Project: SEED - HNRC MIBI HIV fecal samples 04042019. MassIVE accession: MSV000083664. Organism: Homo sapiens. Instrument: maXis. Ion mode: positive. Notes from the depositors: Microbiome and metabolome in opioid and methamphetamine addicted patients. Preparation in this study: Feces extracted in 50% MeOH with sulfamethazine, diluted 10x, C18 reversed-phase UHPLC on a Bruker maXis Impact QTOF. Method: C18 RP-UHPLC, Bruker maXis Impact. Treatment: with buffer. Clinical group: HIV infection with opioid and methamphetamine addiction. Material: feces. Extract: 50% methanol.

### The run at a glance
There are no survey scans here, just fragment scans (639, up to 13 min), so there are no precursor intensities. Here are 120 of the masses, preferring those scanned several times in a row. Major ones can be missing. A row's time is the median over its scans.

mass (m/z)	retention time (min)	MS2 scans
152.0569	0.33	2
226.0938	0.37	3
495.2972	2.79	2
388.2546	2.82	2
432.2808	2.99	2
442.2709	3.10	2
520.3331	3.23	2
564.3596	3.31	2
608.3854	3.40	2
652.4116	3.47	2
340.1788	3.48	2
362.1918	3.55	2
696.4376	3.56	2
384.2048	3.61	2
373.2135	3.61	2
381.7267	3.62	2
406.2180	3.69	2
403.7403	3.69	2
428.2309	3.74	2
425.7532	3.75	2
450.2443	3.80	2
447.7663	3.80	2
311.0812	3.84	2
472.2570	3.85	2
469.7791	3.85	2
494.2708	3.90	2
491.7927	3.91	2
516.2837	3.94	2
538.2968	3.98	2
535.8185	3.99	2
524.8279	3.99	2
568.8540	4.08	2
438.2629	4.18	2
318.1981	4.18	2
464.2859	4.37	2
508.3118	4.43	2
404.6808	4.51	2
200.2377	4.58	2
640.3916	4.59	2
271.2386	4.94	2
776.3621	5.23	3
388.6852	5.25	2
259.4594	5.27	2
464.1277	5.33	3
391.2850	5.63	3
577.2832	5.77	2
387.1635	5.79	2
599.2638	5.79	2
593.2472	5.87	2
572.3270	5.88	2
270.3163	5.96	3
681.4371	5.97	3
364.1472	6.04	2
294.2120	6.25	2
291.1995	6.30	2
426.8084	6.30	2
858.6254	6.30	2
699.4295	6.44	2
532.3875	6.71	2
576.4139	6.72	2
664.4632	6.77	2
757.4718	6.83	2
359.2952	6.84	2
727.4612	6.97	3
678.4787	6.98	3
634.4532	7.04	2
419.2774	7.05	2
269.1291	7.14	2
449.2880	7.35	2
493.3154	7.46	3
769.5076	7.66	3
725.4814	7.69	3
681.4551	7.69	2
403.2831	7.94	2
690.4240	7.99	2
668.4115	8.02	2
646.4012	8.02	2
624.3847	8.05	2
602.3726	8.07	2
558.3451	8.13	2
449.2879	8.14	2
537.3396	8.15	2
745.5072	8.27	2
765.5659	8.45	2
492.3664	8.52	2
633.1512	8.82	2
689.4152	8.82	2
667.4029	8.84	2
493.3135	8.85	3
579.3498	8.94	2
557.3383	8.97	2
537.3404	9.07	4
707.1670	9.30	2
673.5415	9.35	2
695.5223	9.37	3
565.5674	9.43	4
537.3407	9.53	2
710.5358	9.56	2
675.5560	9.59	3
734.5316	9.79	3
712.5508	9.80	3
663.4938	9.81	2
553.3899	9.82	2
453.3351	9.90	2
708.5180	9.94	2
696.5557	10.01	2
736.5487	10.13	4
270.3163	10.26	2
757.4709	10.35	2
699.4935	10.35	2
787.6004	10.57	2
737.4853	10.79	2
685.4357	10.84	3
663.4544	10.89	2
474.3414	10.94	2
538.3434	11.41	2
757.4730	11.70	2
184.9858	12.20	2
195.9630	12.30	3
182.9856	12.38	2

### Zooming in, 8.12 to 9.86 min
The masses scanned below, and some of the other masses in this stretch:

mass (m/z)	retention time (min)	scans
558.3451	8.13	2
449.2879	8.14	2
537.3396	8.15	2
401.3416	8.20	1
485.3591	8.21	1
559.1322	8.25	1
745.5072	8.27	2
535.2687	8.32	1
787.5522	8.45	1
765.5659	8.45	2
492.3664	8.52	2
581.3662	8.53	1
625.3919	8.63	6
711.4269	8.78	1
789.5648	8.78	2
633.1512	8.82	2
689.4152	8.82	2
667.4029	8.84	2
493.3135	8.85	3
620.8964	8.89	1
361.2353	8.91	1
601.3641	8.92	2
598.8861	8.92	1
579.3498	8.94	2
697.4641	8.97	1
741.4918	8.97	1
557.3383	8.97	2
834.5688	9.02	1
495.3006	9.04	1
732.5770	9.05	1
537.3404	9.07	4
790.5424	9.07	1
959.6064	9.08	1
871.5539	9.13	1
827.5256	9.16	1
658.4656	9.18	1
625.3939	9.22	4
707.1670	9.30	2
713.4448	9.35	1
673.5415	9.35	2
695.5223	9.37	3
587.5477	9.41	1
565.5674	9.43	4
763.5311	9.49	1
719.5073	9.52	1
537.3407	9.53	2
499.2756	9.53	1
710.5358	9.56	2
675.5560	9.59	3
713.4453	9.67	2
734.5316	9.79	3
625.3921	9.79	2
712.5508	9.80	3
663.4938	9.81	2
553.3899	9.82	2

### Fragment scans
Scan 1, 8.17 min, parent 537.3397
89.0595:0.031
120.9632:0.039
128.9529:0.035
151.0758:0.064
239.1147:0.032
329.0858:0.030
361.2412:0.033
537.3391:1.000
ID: Tentative composition C28H50NaO8+. Another ion of the same compound would help confirm this.

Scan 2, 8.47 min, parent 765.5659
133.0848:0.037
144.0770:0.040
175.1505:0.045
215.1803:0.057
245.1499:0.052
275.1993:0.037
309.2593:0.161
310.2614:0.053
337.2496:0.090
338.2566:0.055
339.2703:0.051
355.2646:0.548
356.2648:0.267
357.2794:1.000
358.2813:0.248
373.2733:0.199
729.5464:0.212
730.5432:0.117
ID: Tentative composition C48H77O7+. (p = 0.51).
Candidates for C48H76O7 [M+H]+, with the chance of each:
28% CC(CCC(=O)OC1CCC2(C)C(CCC3C2CC(O)C2(C)C(C(C)CCC(=O)O)CCC32)C1)C1CCC2C3CCC4CC(O)CCC4(C)C3CC(=O)C12C
72% something else
Fragment ions:
215.1803 C16H23+
309.2593 C23H33+
355.2646 C24H35O2+
357.2794 C24H37O2+
373.2733 C24H37O3+
729.5464 C48H73O5+

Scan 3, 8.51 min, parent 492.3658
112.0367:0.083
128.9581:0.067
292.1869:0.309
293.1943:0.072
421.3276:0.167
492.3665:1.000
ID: Composition C27H51NNaO5+; not identified further. Another ion of the same compound would help confirm this.

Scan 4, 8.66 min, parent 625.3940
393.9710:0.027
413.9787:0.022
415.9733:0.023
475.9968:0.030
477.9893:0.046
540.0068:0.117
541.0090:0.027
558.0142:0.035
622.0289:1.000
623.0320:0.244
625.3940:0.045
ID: Tentative composition C34H57O10+. The call may need more than this one scan. Much of the strong signal is not assigned to this ion.

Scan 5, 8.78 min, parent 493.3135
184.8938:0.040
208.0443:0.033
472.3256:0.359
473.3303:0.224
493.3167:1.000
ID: Tentative composition C26H46NaO7+. Another ion of the same compound would help confirm this.

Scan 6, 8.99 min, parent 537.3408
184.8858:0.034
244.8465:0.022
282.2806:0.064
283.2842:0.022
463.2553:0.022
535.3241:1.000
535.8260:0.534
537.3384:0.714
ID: Tentative composition C28H50NaO8+. Another ion of the same compound would help confirm this.

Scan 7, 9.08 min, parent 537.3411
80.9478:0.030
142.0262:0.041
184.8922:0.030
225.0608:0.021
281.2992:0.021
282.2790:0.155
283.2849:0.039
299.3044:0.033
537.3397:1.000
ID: Tentative composition C28H50NaO8+. Another ion of the same compound would help confirm this.

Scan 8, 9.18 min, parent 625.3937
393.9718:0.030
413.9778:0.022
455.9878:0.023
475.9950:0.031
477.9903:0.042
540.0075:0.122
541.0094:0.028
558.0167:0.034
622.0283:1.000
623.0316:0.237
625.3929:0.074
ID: Tentative composition C32H58NaO10+. Another ion of the same compound would help confirm this. Much of the strong signal is not assigned to this ion.

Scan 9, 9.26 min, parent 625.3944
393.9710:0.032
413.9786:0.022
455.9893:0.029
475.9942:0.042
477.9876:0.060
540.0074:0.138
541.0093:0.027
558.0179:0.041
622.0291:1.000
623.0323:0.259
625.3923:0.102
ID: Tentative composition C32H58NaO10+. Another ion of the same compound would help confirm this. Much of the strong signal is not assigned to this ion.

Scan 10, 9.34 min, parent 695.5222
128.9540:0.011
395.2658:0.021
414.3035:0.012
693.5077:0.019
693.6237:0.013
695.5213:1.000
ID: Tentative composition C42H72NaO6+. This scan alone may not settle the call.

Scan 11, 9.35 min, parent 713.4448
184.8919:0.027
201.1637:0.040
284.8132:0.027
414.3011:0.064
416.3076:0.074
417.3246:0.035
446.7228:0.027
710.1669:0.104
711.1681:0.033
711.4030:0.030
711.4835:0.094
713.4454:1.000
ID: Composition C36H66NaO12+; not identified further. Another ion of the same compound would help confirm this.

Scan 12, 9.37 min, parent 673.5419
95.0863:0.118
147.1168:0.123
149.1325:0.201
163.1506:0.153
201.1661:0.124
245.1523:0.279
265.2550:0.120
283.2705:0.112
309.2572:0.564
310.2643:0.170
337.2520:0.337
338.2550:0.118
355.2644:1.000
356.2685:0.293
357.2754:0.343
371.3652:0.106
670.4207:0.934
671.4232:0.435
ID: Composition C42H73O6+; not identified further. This scan alone may not settle the call.

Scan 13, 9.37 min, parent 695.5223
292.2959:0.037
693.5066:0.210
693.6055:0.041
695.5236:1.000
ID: Tentative composition C42H72NaO6+.

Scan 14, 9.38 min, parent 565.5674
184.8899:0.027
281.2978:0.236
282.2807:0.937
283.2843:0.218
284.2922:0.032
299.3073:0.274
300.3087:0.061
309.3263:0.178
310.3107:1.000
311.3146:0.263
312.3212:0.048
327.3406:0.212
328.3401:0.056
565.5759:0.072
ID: Tentative composition C36H73N2O2+. The call may need more than this one scan. (p = 0.83).
Candidates for C36H72N2O2 [M+H]+, with the chance of each:
11% N-[2-(hexadecanoylamino)ethyl]octadecanamide, CCCCCCCCCCCCCCCCCC(=O)NCCNC(=O)CCCCCCCCCCCCCCC
5% CCCCCCCCCCCCCCCC(=O)NCCN(CC)C(=O)CCCCCCCCCCCCCCC (in silico)
84% something else
Fragment ions:
282.2807 C18H36NO+
299.3073 C18H39N2O+
309.3263 C20H41N2+
310.3107 C20H40NO+

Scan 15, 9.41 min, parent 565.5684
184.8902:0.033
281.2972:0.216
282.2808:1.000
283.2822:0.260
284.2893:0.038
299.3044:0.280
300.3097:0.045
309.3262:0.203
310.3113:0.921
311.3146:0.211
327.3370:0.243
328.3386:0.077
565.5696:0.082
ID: Tentative composition C36H73N2O2+. The call may need more than this one scan.

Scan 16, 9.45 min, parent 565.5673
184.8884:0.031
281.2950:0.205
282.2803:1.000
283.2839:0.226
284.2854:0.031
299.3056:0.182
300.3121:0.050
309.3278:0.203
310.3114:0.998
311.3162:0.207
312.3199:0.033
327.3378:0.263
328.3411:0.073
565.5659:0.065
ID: [M+H]+ of C36H72N2O2; probably N-[2-(hexadecanoylamino)ethyl]octadecanamide, CCCCCCCCCCCCCCCCCC(=O)NCCNC(=O)CCCCCCCCCCCCCCC or a near isomer. (p = 0.73). Likely class: Fatty Acyls.
Fragment ions:
281.2950 C18H37N2+
282.2803 C18H36NO+
299.3056 C18H39N2O+
309.3278 C20H41N2+
310.3114 C20H40NO+
327.3378 C20H43N2O+
565.5659 C36H73N2O2+ (precursor)

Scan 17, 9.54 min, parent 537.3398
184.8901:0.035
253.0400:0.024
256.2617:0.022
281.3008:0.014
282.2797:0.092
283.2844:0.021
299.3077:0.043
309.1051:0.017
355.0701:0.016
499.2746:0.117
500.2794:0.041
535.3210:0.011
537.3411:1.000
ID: Tentative composition C28H50NaO8+. Another ion of the same compound would help confirm this.

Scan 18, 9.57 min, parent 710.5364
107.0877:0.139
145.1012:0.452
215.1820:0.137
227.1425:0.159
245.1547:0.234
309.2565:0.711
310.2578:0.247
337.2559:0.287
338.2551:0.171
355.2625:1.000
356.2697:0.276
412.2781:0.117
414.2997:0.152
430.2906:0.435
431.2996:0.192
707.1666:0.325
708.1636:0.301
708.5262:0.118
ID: Tentative composition C44H72NO6+. Another ion of the same compound would help confirm this.

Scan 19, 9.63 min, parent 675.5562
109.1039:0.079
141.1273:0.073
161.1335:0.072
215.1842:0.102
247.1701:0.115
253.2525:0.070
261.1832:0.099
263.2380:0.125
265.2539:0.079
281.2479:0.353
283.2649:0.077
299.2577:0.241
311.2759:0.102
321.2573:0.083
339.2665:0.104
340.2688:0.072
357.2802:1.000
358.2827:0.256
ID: Ion C42H75O6+, likely [M+H]+ of C42H74O6; structure open. This scan alone may not settle the call. (p = 0.83).
Candidates for C42H74O6 [M+H]+, with the chance of each:
7% CCCCCCC(O)CCCCCCCCCCC(=O)OC1CCC2(C)C(CCC3C2CC(O)C2(C)C(C(C)CCC(=O)O)CCC32)C1 (in silico)
5% CCCCCCC(O)CCCCCCCCCCC(=O)OC1CCC2(C)C(C1)CC(O)C1C2CCC2(C)C(C(C)CCC(=O)O)CCC12 (in silico)
88% something else
Fragment ions:
141.1273 C9H17O+
161.1335 C12H17+
247.1701 C16H23O2+
253.2525 C17H33O+
263.2380 C18H31O+
265.2539 C18H33O+
281.2479 C18H33O2+
299.2577 C18H35O3+
321.2573 C24H33+
357.2802 C24H37O2+

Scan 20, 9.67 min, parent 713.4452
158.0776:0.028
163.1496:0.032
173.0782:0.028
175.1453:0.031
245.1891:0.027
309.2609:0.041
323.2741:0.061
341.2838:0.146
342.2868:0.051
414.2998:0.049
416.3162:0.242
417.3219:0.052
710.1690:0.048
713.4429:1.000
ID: Tentative composition C36H66NaO12+. Another ion of the same compound would help confirm this.

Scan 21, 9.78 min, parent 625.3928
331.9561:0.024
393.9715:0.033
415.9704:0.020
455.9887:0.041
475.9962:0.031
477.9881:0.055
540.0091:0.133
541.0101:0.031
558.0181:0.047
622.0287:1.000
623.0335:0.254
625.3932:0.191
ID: Composition C32H58NaO10+; not identified further. Another ion of the same compound would help confirm this. Much of the strong signal is not assigned to this ion.

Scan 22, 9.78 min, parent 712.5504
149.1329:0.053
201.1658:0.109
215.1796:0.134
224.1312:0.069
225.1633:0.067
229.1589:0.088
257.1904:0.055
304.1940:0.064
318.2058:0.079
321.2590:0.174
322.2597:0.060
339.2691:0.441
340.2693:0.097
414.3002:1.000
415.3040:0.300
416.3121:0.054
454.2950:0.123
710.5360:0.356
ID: Tentatively CCCCCC=CCC=CCCCCCCCC(=O)OC1CCC2(C)C(CCC3C2CC(O)C2(C)C(C(C)CCC(=O)NCC(=O)O)CCC32)C1 or a related isomer (C44H73NO6, [M+H]+). (p = 0.57). Likely class: Steroids and steroid derivatives.
Fragment ions:
149.1329 C11H17+
215.1796 C16H23+
225.1633 C17H21+
229.1589 C16H21O+
257.1904 C18H25O+
318.2058 C19H28NO3+
321.2590 C24H33+
339.2691 C24H35O+
414.3002 C26H40NO3+
454.2950 C28H40NO4+

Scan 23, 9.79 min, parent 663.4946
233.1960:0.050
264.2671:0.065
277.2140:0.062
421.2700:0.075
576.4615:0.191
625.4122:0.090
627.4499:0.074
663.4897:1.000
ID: Ion C36H68N2NaO7+, likely [M+Na]+ of C36H68N2O7; structure open. This scan alone may not settle the call. (p = 0.88).
Candidates for C36H68N2O7 [M+Na]+, with the chance of each:
27% CC(C)CCCCCCCCCCCC(=O)OC(CCCCCCCCCCC(C)C)CC(=O)NCC(=O)NC(CO)C(=O)O
9% Topostin D (D640), CCCCCCCCCCCCCC(CC(=O)NCC(=O)NC(CO)C(=O)O)OC(=O)CCCCCCCCCCCC(C)C
3% NAGlySer 15:0/16:0, CCCCCCCCCCCCCCC(=O)OC(CCCCCCCC)CCCCCCC(=O)NCC(=O)NC(CO)C(=O)O
61% something else
Fragment ions:
264.2671 C16H35NNa+
277.2140 C16H30NaO2+
663.4897 C36H68N2NaO7+ (precursor)

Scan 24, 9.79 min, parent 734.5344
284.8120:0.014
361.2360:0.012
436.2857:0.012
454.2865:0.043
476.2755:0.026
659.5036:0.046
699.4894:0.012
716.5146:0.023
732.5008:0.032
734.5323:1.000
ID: Elutes with scan 22, and the two masses fit one molecule, C44H73NO6, as [M+H]+ there and [M+Na]+ here. So this ion is probably C44H73NNaO6+.

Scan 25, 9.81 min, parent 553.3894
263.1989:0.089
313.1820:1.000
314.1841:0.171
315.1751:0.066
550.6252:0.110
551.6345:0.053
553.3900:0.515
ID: Ion C30H58NaO5S+, likely [M+Na]+ of C30H58O5S; structure open. (p = 0.70).
Candidates for C30H58O5S [M+Na]+, with the chance of each:
37% Didodecyl 3,3'-sulphinylbispropionate, CCCCCCCCCCCCOC(=O)CC[S+]([O-])CCC(=O)OCCCCCCCCCCCC
63% something else
Fragment ions:
263.1989 C15H28NaO2+
313.1820 C15H30NaO3S+
553.3900 C30H58NaO5S+ (precursor)

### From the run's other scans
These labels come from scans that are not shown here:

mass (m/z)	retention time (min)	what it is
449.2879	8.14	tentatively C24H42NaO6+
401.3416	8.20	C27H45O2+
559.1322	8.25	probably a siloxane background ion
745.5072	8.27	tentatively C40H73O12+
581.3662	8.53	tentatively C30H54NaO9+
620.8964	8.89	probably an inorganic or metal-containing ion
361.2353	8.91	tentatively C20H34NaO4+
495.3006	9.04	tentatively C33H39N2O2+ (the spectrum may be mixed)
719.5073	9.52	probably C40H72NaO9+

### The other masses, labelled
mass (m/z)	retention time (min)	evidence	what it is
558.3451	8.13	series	likely an ethoxylated polymer, one of a series with steps of C2H4O
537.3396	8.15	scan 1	tentatively C28H50NaO8+
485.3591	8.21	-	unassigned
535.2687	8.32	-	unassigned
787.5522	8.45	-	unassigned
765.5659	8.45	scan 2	tentatively C48H77O7+
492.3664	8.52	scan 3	probably C27H51NNaO5+
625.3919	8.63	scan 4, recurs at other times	tentatively C34H57O10+ (the spectrum may be mixed) (perhaps background, or a peak's tail)
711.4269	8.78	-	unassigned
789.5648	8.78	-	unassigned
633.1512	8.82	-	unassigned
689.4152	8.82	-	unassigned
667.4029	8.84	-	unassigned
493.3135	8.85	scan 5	tentatively C26H46NaO7+
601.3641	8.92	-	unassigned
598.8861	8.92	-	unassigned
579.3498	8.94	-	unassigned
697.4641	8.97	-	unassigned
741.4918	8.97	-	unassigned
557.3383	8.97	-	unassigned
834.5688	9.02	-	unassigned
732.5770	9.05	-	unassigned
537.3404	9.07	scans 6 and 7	tentatively C28H50NaO8+
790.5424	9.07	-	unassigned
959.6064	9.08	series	likely an ethoxylated polymer, one of a series with steps of C2H4O
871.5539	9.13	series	likely an ethoxylated polymer, one of a series with steps of C2H4O
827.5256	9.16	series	likely an ethoxylated polymer, one of a series with steps of C2H4O
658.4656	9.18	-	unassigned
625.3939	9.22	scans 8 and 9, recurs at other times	tentatively C32H58NaO10+ (the spectrum may be mixed) (perhaps background, or a peak's tail)
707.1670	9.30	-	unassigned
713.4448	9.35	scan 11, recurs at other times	probably C36H66NaO12+ (perhaps background, or a peak's tail)
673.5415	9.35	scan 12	probably C42H73O6+
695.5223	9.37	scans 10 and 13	tentatively C42H72NaO6+
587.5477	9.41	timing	probably [M+Na]+ of the molecule that gives 565.5674 (likely N-[2-(hexadecanoylamino)ethyl]octadecanamide or an isomer), usually a lab contaminant
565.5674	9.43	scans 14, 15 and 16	likely N-[2-(hexadecanoylamino)ethyl]octadecanamide or an isomer, C36H72N2O2 [M+H]+, usually a lab contaminant
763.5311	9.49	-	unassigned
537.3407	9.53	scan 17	tentatively C28H50NaO8+
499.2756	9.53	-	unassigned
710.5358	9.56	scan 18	tentatively C44H72NO6+
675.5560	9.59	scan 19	probably C42H74O6 [M+H]+
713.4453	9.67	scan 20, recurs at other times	tentatively C36H66NaO12+ (perhaps background, or a peak's tail)
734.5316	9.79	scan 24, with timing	probably [M+Na]+ of the molecule that gives 712.5508 (C44H73NO6)
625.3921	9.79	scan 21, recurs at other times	probably C32H58NaO10+ (the spectrum may be mixed) (perhaps background, or a peak's tail)
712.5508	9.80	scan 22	tentatively CCCCCC=CCC=CCCCCCCCC(=O)OC1CCC2(C)C(CCC3C2CC(O)C2(C)C(C(C)CCC(=O)NCC(=O)O)CCC32)C1 or an isomer, C44H73NO6 [M+H]+
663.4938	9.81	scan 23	probably C36H68N2O7 [M+Na]+
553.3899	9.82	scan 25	probably C30H58O5S [M+Na]+

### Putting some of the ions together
- At 9.43 min, 2 masses probably come from one molecule, likely N-[2-(hexadecanoylamino)ethyl]octadecanamide or an isomer (C36H72N2O2), usually a lab contaminant: 565.5674 [M+H]+ and 587.5477 [M+Na]+.
- At 9.80 min, 2 masses probably come from one molecule, tentatively CCCCCC=CCC=CCCCCCCCC(=O)OC1CCC2(C)C(CCC3C2CC(O)C2(C)C(C(C)CCC(=O)NCC(=O)O)CCC32)C1 or an isomer (C44H73NO6): 712.5508 [M+H]+ and 734.5316 [M+Na]+.